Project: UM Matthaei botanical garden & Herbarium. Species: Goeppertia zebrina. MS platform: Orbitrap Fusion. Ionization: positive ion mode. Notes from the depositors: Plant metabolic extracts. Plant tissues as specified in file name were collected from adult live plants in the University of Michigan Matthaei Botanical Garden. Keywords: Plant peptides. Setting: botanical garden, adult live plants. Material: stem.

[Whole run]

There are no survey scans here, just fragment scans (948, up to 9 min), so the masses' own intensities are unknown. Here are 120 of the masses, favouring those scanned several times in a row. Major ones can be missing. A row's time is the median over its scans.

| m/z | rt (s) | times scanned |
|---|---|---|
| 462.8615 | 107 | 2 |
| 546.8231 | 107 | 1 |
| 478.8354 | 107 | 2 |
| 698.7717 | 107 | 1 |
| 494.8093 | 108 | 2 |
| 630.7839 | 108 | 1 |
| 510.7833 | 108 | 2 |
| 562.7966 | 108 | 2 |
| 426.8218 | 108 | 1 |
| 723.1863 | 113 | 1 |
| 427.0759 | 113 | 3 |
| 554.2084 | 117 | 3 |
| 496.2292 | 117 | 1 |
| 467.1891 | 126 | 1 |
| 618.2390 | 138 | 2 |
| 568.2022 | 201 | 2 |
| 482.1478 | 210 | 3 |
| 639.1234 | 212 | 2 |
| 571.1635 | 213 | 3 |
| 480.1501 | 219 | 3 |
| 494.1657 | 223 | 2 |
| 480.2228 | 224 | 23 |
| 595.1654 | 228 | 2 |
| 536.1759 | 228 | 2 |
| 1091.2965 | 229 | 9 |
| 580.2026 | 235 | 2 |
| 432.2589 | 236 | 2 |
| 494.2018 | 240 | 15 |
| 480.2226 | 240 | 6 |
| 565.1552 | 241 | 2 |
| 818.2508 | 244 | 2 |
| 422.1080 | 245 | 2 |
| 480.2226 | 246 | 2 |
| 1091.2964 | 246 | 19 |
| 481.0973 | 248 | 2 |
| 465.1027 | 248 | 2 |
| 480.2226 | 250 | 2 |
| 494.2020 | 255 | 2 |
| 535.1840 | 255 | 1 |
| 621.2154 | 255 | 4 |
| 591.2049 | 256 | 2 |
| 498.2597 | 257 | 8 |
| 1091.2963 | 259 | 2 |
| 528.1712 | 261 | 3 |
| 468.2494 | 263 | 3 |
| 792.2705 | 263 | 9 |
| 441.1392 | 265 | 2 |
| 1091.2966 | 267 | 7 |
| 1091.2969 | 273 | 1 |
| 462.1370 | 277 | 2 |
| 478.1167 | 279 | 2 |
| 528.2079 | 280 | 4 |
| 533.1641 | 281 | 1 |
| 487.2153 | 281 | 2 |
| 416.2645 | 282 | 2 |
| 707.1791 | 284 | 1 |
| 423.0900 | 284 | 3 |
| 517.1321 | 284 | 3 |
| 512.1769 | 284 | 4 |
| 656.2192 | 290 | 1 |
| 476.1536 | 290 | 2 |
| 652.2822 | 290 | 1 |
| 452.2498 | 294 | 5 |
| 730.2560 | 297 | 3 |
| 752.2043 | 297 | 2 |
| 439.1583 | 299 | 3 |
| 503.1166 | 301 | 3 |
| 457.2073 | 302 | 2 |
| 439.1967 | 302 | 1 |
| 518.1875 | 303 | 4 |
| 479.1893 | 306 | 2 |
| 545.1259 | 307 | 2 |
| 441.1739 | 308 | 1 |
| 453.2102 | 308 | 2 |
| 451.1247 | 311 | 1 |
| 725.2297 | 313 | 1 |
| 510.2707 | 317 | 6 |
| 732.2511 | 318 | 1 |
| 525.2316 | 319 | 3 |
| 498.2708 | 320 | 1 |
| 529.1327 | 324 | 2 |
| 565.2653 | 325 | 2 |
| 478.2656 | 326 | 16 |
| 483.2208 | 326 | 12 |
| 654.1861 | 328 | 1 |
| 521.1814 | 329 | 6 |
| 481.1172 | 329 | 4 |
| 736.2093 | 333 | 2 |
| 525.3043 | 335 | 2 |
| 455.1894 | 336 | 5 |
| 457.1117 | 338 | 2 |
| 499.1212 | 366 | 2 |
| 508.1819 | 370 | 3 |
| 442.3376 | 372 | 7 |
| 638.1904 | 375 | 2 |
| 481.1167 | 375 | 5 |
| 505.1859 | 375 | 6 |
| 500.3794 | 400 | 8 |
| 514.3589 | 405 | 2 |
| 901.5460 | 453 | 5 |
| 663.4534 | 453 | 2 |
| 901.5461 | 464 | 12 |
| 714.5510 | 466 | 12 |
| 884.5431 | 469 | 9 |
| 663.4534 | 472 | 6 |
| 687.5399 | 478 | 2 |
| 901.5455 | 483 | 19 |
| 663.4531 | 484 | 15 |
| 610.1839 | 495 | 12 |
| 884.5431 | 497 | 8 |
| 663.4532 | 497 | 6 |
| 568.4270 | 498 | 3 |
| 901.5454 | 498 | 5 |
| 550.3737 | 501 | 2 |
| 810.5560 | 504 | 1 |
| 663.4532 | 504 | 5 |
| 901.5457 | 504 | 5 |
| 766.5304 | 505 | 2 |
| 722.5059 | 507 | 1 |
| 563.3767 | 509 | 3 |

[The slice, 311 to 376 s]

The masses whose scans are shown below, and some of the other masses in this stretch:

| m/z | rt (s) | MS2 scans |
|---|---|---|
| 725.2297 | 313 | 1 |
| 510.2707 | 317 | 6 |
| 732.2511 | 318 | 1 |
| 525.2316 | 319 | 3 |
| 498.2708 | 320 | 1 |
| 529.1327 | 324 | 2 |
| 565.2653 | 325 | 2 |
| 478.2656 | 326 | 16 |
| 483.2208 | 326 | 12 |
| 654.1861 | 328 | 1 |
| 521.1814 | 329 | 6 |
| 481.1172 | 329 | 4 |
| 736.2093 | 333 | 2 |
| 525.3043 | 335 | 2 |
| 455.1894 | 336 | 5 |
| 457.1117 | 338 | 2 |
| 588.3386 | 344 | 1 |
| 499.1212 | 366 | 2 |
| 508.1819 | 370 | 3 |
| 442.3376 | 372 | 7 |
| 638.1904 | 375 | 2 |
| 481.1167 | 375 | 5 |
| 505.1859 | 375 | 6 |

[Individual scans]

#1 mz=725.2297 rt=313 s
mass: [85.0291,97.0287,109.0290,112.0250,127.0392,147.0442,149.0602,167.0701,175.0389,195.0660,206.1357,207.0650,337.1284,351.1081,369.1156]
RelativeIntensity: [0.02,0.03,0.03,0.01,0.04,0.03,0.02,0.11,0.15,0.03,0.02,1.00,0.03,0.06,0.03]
Assigned ions: 207.0650 C11H11O4+, 175.0389 C10H7O3+. C33H41O18+; most likely C33H40O18 as [M+H]+. No structure assigned. (p = 0.85). Class: Cinnamic acids and derivatives.
Structure candidates for C33H40O18 [M+H]+, most likely first:
0.07 COc1cc(C=CC(=O)OC2C(O)C(CO)OC2(COC(=O)C=Cc2cc(OC)c(O)c(OC)c2)OC2OC(CO)C(O)C(O)C2O)ccc1O
0.05 Arillanin A, COc1cc(C=CC(=O)OC2C(O)C(CO)OC2(CO)OC2OC(COC(=O)C=Cc3cc(OC)c(O)c(OC)c3)C(O)C(O)C2O)ccc1O
0.04 2-Feruloyl-1-sinapoylgentiobiose, COc1cc(C=CC(=O)OC2C(OC(=O)C=Cc3cc(OC)c(O)c(OC)c3)OC(COC3OC(CO)C(O)C(O)C3O)C(O)C2O)ccc1O
0.84 not listed

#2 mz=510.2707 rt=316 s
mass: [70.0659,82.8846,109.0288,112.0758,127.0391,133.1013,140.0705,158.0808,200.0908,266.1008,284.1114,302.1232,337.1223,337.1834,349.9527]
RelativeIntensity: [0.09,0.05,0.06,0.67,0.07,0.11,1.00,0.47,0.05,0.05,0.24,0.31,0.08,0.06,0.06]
Ion formula C26H40NO9+; adduct and structure open. A better scan would help confirm this. (p = 0.95)

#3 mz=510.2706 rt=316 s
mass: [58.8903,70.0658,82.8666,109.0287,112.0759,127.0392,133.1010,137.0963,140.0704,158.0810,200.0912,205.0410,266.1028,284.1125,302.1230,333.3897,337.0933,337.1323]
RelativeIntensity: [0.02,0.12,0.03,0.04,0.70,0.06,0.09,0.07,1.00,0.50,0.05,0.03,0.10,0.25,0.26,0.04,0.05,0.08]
Ion formula C26H40NO9+; adduct and structure open. A better scan would help confirm this. (p = 0.94)

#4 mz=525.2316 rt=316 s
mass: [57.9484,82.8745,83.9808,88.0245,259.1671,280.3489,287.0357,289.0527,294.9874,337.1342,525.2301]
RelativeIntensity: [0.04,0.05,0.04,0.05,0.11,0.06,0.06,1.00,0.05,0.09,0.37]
Best ion formula, uncertain: C24H38NaO11+. A better scan would help confirm this. (p = 0.86)

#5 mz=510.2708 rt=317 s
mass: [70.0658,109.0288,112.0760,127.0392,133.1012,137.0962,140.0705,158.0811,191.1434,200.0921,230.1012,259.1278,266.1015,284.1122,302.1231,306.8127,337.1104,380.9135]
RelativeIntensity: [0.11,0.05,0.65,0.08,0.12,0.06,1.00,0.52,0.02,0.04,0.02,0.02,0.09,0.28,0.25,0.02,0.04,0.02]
Ion formula C26H40NO9+; adduct and structure open. A better scan would help confirm this. (p = 0.91)

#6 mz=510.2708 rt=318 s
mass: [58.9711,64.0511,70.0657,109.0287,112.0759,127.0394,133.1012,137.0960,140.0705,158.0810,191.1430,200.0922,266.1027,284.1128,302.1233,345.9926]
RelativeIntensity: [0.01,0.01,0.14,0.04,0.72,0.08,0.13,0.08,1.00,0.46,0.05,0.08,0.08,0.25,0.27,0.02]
Ion formula C26H40NO9+; adduct and structure open. A better scan would help confirm this. (p = 0.93)

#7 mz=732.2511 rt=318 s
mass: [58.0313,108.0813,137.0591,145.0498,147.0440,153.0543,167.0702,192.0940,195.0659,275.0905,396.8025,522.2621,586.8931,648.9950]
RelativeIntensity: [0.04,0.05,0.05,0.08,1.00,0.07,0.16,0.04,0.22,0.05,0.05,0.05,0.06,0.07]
Fragment formulas: 195.0659 C10H11O4+, 167.0702 C9H11O3+, 147.0440 C9H7O2+. Best ion formula, uncertain: C35H42NO16+. (p = 0.80)

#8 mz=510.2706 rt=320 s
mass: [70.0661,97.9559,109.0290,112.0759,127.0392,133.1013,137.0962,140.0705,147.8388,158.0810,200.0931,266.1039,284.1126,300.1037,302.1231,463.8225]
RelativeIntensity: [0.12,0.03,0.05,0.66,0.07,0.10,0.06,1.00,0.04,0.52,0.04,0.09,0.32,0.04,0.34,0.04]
Best ion formula, uncertain: C26H40NO9+. A better scan would help confirm this. (p = 0.90)

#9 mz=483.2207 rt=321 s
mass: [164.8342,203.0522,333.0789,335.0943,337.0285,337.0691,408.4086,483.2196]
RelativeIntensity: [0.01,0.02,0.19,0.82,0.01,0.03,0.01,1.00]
Candidate ion formulas, none certain: C22H36NaO10+, score 0.40.

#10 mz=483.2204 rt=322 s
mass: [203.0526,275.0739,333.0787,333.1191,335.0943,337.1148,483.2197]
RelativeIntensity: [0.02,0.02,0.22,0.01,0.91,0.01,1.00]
Candidate ion formulas, none certain: C22H36NaO10+, score 0.55. The first would be C22H36O10 as [M+Na]+. Assuming C22H36NaO10+: fragment formulas: 335.0943 C11H20NaO10+, 333.0787 C11H18NaO10+.

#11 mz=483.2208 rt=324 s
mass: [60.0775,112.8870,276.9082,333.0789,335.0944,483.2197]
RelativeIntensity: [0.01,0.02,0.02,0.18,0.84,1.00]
Candidate ion formulas, none certain: C22H36NaO10+, score 0.32.

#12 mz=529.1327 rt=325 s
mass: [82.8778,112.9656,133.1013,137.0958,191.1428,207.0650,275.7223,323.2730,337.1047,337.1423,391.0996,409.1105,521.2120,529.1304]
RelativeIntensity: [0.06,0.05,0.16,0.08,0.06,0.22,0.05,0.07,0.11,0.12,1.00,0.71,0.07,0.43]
Assigned product ions: 409.1105 C17H22NaO10+, 391.0996 C17H20NaO9+, 337.1047 C18H18NaO5+, 207.0650 C11H11O4+, 137.0958 C9H13O+, 133.1013 C10H13+. C24H26NaO12+; most likely C24H26O12 as [M+Na]+. No structure assigned. (p = 0.95)

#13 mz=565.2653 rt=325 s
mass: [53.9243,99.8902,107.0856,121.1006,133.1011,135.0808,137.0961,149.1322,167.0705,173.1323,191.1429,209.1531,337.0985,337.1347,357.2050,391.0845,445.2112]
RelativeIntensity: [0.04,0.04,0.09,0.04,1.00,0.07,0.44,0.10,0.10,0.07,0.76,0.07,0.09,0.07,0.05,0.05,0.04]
Fragments with one fitting formula: 173.1323 C13H17+, 149.1322 C11H17+, 135.0808 C9H11O+, 133.1011 C10H13+, 107.0856 C8H11+.

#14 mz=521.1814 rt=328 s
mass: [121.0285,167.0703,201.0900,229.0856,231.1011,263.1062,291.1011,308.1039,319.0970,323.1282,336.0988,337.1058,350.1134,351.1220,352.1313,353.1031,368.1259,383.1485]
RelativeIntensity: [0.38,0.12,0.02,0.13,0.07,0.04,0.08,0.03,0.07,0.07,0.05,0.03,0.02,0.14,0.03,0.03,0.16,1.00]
Assigned ions: 383.1485 C22H23O6+, 351.1220 C21H19O5+, 291.1011 C19H15O3+, 229.0856 C14H13O3+, 167.0703 C9H11O3+, 121.0285 C7H5O2+. C29H29O9+; most likely C29H28O9 as [M+H]+. No structure assigned. (p = 0.70)

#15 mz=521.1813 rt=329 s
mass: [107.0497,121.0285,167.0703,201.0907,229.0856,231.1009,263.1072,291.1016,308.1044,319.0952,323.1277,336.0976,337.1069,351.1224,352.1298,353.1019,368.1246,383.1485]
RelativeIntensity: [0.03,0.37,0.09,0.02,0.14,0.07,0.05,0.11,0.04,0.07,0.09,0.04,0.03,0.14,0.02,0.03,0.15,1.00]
Fragments: 383.1485 C22H23O6+, 121.0285 C7H5O2+. C29H29O9+; most likely C29H28O9 as [M+H]+. No structure assigned. (p = 0.70)

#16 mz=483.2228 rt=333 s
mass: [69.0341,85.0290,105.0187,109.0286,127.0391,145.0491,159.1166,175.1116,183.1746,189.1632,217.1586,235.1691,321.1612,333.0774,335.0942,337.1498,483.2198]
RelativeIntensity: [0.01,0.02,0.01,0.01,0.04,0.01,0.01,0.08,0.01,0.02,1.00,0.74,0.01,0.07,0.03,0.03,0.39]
Assigned ions: 235.1691 C15H23O2+, 217.1586 C15H21O+. C24H35O10+; most likely C24H34O10 as [M+H]+. No structure assigned. (p = 0.73) Class: Prenol lipids.

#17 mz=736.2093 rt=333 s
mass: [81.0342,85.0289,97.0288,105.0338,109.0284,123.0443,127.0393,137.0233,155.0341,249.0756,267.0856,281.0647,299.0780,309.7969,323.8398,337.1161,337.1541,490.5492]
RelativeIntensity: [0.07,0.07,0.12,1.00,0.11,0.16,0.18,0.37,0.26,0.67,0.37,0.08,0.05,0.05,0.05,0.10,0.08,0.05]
Fragments: 249.0756 C13H13O5+, 105.0338 C7H5O+. C33H38NO18+; most likely C33H34O18 as [M+NH4]+. No structure assigned. (p = 0.98) Class: Organooxygen compounds.

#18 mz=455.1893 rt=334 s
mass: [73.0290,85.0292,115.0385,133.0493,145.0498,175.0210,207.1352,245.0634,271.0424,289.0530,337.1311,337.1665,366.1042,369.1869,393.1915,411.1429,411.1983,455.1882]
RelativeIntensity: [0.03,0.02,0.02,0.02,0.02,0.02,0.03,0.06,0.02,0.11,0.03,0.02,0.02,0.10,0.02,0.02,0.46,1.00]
Fragment formulas: 411.1983 C19H32NaO8+, 289.0530 C9H14NaO9+. C20H32NaO10+; most likely C20H32O10 as [M+Na]+. No structure assigned. (p = 0.91)

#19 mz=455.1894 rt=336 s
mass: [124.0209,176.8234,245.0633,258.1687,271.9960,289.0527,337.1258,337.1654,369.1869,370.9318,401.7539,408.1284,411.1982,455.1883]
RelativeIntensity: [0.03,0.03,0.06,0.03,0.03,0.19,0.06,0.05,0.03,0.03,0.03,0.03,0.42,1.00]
C20H32NaO10+; most likely C20H32O10 as [M+Na]+. No structure assigned. A better scan would help confirm this. (p = 0.89)

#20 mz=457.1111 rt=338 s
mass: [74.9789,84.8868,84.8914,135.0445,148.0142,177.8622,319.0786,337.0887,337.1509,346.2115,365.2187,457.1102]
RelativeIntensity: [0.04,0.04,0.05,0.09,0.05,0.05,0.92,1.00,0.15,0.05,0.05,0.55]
Peaks explained: 337.0887 C14H18NaO8+, 319.0786 C14H16NaO7+, 135.0445 C8H7O2+. C21H22NaO10+; most likely C21H22O10 as [M+Na]+. No structure assigned. (p = 0.95) Class: Benzene and substituted derivatives.

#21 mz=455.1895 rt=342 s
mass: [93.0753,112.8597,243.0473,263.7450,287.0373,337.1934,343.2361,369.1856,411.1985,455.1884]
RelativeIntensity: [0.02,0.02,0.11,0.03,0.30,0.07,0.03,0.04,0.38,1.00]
Neutral losses: CO2 to 411.1985. Fragments: 411.1985 C19H32NaO8+, 287.0373 C9H12NaO9+. C20H32NaO10+; most likely C20H32O10 as [M+Na]+. No structure assigned. (p = 0.82)

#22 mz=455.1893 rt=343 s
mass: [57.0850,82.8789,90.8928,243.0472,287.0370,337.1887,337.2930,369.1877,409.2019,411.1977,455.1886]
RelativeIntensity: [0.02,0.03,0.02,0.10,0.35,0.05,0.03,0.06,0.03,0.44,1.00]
Neutral losses: C3H2O3 to 369.1877. Peaks explained: 411.1977 C19H32NaO8+, 287.0370 C9H12NaO9+, 243.0472 C8H12NaO7+. C20H32NaO10+; most likely C20H32O10 as [M+Na]+. No structure assigned. (p = 0.82)

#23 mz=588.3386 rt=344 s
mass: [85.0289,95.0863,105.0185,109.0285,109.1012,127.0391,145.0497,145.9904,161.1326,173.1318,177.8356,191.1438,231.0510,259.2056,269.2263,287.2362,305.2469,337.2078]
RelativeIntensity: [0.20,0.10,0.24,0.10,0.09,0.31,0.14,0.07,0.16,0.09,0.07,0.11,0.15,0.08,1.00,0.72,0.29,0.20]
C29H50NO11+; most likely C29H46O11 as [M+NH4]+. No structure assigned. (p = 0.95) Class: Prenol lipids.

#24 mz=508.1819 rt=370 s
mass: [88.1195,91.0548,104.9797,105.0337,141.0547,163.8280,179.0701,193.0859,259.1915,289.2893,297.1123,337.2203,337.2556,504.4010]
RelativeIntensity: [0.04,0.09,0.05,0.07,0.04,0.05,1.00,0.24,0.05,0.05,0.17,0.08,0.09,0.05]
C24H30NO11+; most likely C24H26O11 as [M+NH4]+. No structure assigned. A better scan would help confirm this. (p = 0.77)

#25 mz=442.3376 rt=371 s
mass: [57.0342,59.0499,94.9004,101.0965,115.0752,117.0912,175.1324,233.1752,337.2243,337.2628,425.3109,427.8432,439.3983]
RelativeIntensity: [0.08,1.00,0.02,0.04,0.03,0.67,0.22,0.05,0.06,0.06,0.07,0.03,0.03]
Peaks explained: 117.0912 C6H13O2+, 59.0499 C3H7O+. [M+NH4]+ of C21H44O8, probably PPG (7), CC(O)COC(C)COC(C)COC(C)COC(C)COC(C)COC(C)CO. (p = 0.86). Class: Organooxygen compounds.
Structure candidates for C21H44O8 [M+NH4]+, most likely first:
0.86 PPG (7), CC(O)COC(C)COC(C)COC(C)COC(C)COC(C)COC(C)CO
0.03 CC(O)COCC(C)OCC(C)OCC(C)OCC(C)OCC(C)OCC(C)O
0.11 not listed

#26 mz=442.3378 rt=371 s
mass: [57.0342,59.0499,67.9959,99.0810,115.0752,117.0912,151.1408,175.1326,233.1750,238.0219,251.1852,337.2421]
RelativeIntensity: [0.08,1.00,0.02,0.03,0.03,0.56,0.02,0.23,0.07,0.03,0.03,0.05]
Assigned product ions: 117.0912 C6H13O2+, 59.0499 C3H7O+. [M+NH4]+ of C21H44O8, probably PPG (7), CC(O)COC(C)COC(C)COC(C)COC(C)COC(C)COC(C)CO. (p = 0.86). Class: Organooxygen compounds.
Structure candidates for C21H44O8 [M+NH4]+, most likely first:
0.86 PPG (7), CC(O)COC(C)COC(C)COC(C)COC(C)COC(C)COC(C)CO
0.03 CC(O)COCC(C)OCC(C)OCC(C)OCC(C)OCC(C)OCC(C)O
0.11 not listed

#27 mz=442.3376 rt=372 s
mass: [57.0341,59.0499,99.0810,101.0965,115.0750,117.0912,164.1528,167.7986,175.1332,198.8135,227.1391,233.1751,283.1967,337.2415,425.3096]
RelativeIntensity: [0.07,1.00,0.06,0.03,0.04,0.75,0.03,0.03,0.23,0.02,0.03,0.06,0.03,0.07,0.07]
Fragment formulas: 175.1332 C9H19O3+, 117.0912 C6H13O2+, 59.0499 C3H7O+, 57.0341 C3H5O+. [M+NH4]+ of C21H44O8, probably PPG (7), CC(O)COC(C)COC(C)COC(C)COC(C)COC(C)COC(C)CO. (p = 0.86). Class: Organooxygen compounds.
Structure candidates for C21H44O8 [M+NH4]+, most likely first:
0.86 PPG (7), CC(O)COC(C)COC(C)COC(C)COC(C)COC(C)COC(C)CO
0.03 CC(O)COCC(C)OCC(C)OCC(C)OCC(C)OCC(C)OCC(C)O
0.11 not listed

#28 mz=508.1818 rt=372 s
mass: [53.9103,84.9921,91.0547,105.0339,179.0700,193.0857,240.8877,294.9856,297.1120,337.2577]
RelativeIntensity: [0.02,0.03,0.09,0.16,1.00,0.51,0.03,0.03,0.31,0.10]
C24H30NO11+; most likely C24H26O11 as [M+NH4]+. No structure assigned. A better scan would help confirm this. (p = 0.77)

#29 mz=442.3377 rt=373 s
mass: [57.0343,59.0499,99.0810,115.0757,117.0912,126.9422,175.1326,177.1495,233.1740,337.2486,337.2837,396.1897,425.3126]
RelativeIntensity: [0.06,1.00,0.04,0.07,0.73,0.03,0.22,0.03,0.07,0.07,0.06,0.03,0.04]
Fragment formulas: 117.0912 C6H13O2+, 59.0499 C3H7O+. [M+NH4]+ of C21H44O8, probably PPG (7), CC(O)COC(C)COC(C)COC(C)COC(C)COC(C)COC(C)CO. (p = 0.86). Class: Organooxygen compounds.
Structure candidates for C21H44O8 [M+NH4]+, most likely first:
0.86 PPG (7), CC(O)COC(C)COC(C)COC(C)COC(C)COC(C)COC(C)CO
0.03 CC(O)COCC(C)OCC(C)OCC(C)OCC(C)OCC(C)OCC(C)O
0.11 not listed

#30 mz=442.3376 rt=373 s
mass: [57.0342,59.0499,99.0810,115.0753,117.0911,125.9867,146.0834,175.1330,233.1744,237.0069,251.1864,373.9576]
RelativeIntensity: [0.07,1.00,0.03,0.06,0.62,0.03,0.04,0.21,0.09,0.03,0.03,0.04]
Peaks explained: 175.1330 C9H19O3+, 117.0911 C6H13O2+, 59.0499 C3H7O+. [M+NH4]+ of C21H44O8, probably PPG (7), CC(O)COC(C)COC(C)COC(C)COC(C)COC(C)COC(C)CO. (p = 0.86). Class: Organooxygen compounds.
Structure candidates for C21H44O8 [M+NH4]+, most likely first:
0.86 PPG (7), CC(O)COC(C)COC(C)COC(C)COC(C)COC(C)COC(C)CO
0.03 CC(O)COCC(C)OCC(C)OCC(C)OCC(C)OCC(C)OCC(C)O
0.11 not listed

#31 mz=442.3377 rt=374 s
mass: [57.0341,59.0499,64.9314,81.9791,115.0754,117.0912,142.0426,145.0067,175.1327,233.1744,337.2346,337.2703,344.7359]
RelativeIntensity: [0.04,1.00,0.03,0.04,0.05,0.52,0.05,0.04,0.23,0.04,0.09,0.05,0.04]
Assigned ions: 175.1327 C9H19O3+, 117.0912 C6H13O2+, 59.0499 C3H7O+. [M+NH4]+ of C21H44O8, probably PPG (7), CC(O)COC(C)COC(C)COC(C)COC(C)COC(C)COC(C)CO. (p = 0.84). Class: Organooxygen compounds.
Structure candidates for C21H44O8 [M+NH4]+, most likely first:
0.84 PPG (7), CC(O)COC(C)COC(C)COC(C)COC(C)COC(C)COC(C)CO
0.03 CC(O)COCC(C)OCC(C)OCC(C)OCC(C)OCC(C)OCC(C)O
0.13 not listed

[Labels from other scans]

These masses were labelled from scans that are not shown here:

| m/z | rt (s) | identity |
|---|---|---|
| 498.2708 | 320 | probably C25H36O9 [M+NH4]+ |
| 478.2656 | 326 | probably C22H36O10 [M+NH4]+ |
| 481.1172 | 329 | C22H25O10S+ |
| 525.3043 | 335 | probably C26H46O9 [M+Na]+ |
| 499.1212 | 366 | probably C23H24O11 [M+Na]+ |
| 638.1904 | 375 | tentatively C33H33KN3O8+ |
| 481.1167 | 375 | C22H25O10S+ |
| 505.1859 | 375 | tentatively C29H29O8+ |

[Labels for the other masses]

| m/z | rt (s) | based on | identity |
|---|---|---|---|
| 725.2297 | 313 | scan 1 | probably C33H40O18 [M+H]+ |
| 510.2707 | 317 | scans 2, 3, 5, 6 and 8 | probably C26H40NO9+ |
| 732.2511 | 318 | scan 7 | tentatively C35H42NO16+ |
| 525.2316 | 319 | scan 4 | tentatively C24H38NaO11+ |
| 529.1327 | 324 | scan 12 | probably C24H26O12 [M+Na]+ |
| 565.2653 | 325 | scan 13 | no label |
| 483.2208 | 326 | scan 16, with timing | probably C24H34O10 [M+H]+, though it may just be [M+Na]+ of the molecule that gives 478.2656 (C22H36O10) |
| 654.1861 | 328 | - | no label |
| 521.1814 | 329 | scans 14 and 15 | probably C29H28O9 [M+H]+ |
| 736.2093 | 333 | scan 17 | probably C33H34O18 [M+NH4]+ |
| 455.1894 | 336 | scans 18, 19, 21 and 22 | probably C20H32O10 [M+Na]+ |
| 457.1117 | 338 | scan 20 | probably C21H22O10 [M+Na]+ |
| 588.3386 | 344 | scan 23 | probably C29H46O11 [M+NH4]+ |
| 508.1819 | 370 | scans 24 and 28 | probably C24H26O11 [M+NH4]+ |
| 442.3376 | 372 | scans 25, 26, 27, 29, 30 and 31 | likely PPG (7), C21H44O8 [M+NH4]+, usually a lab contaminant |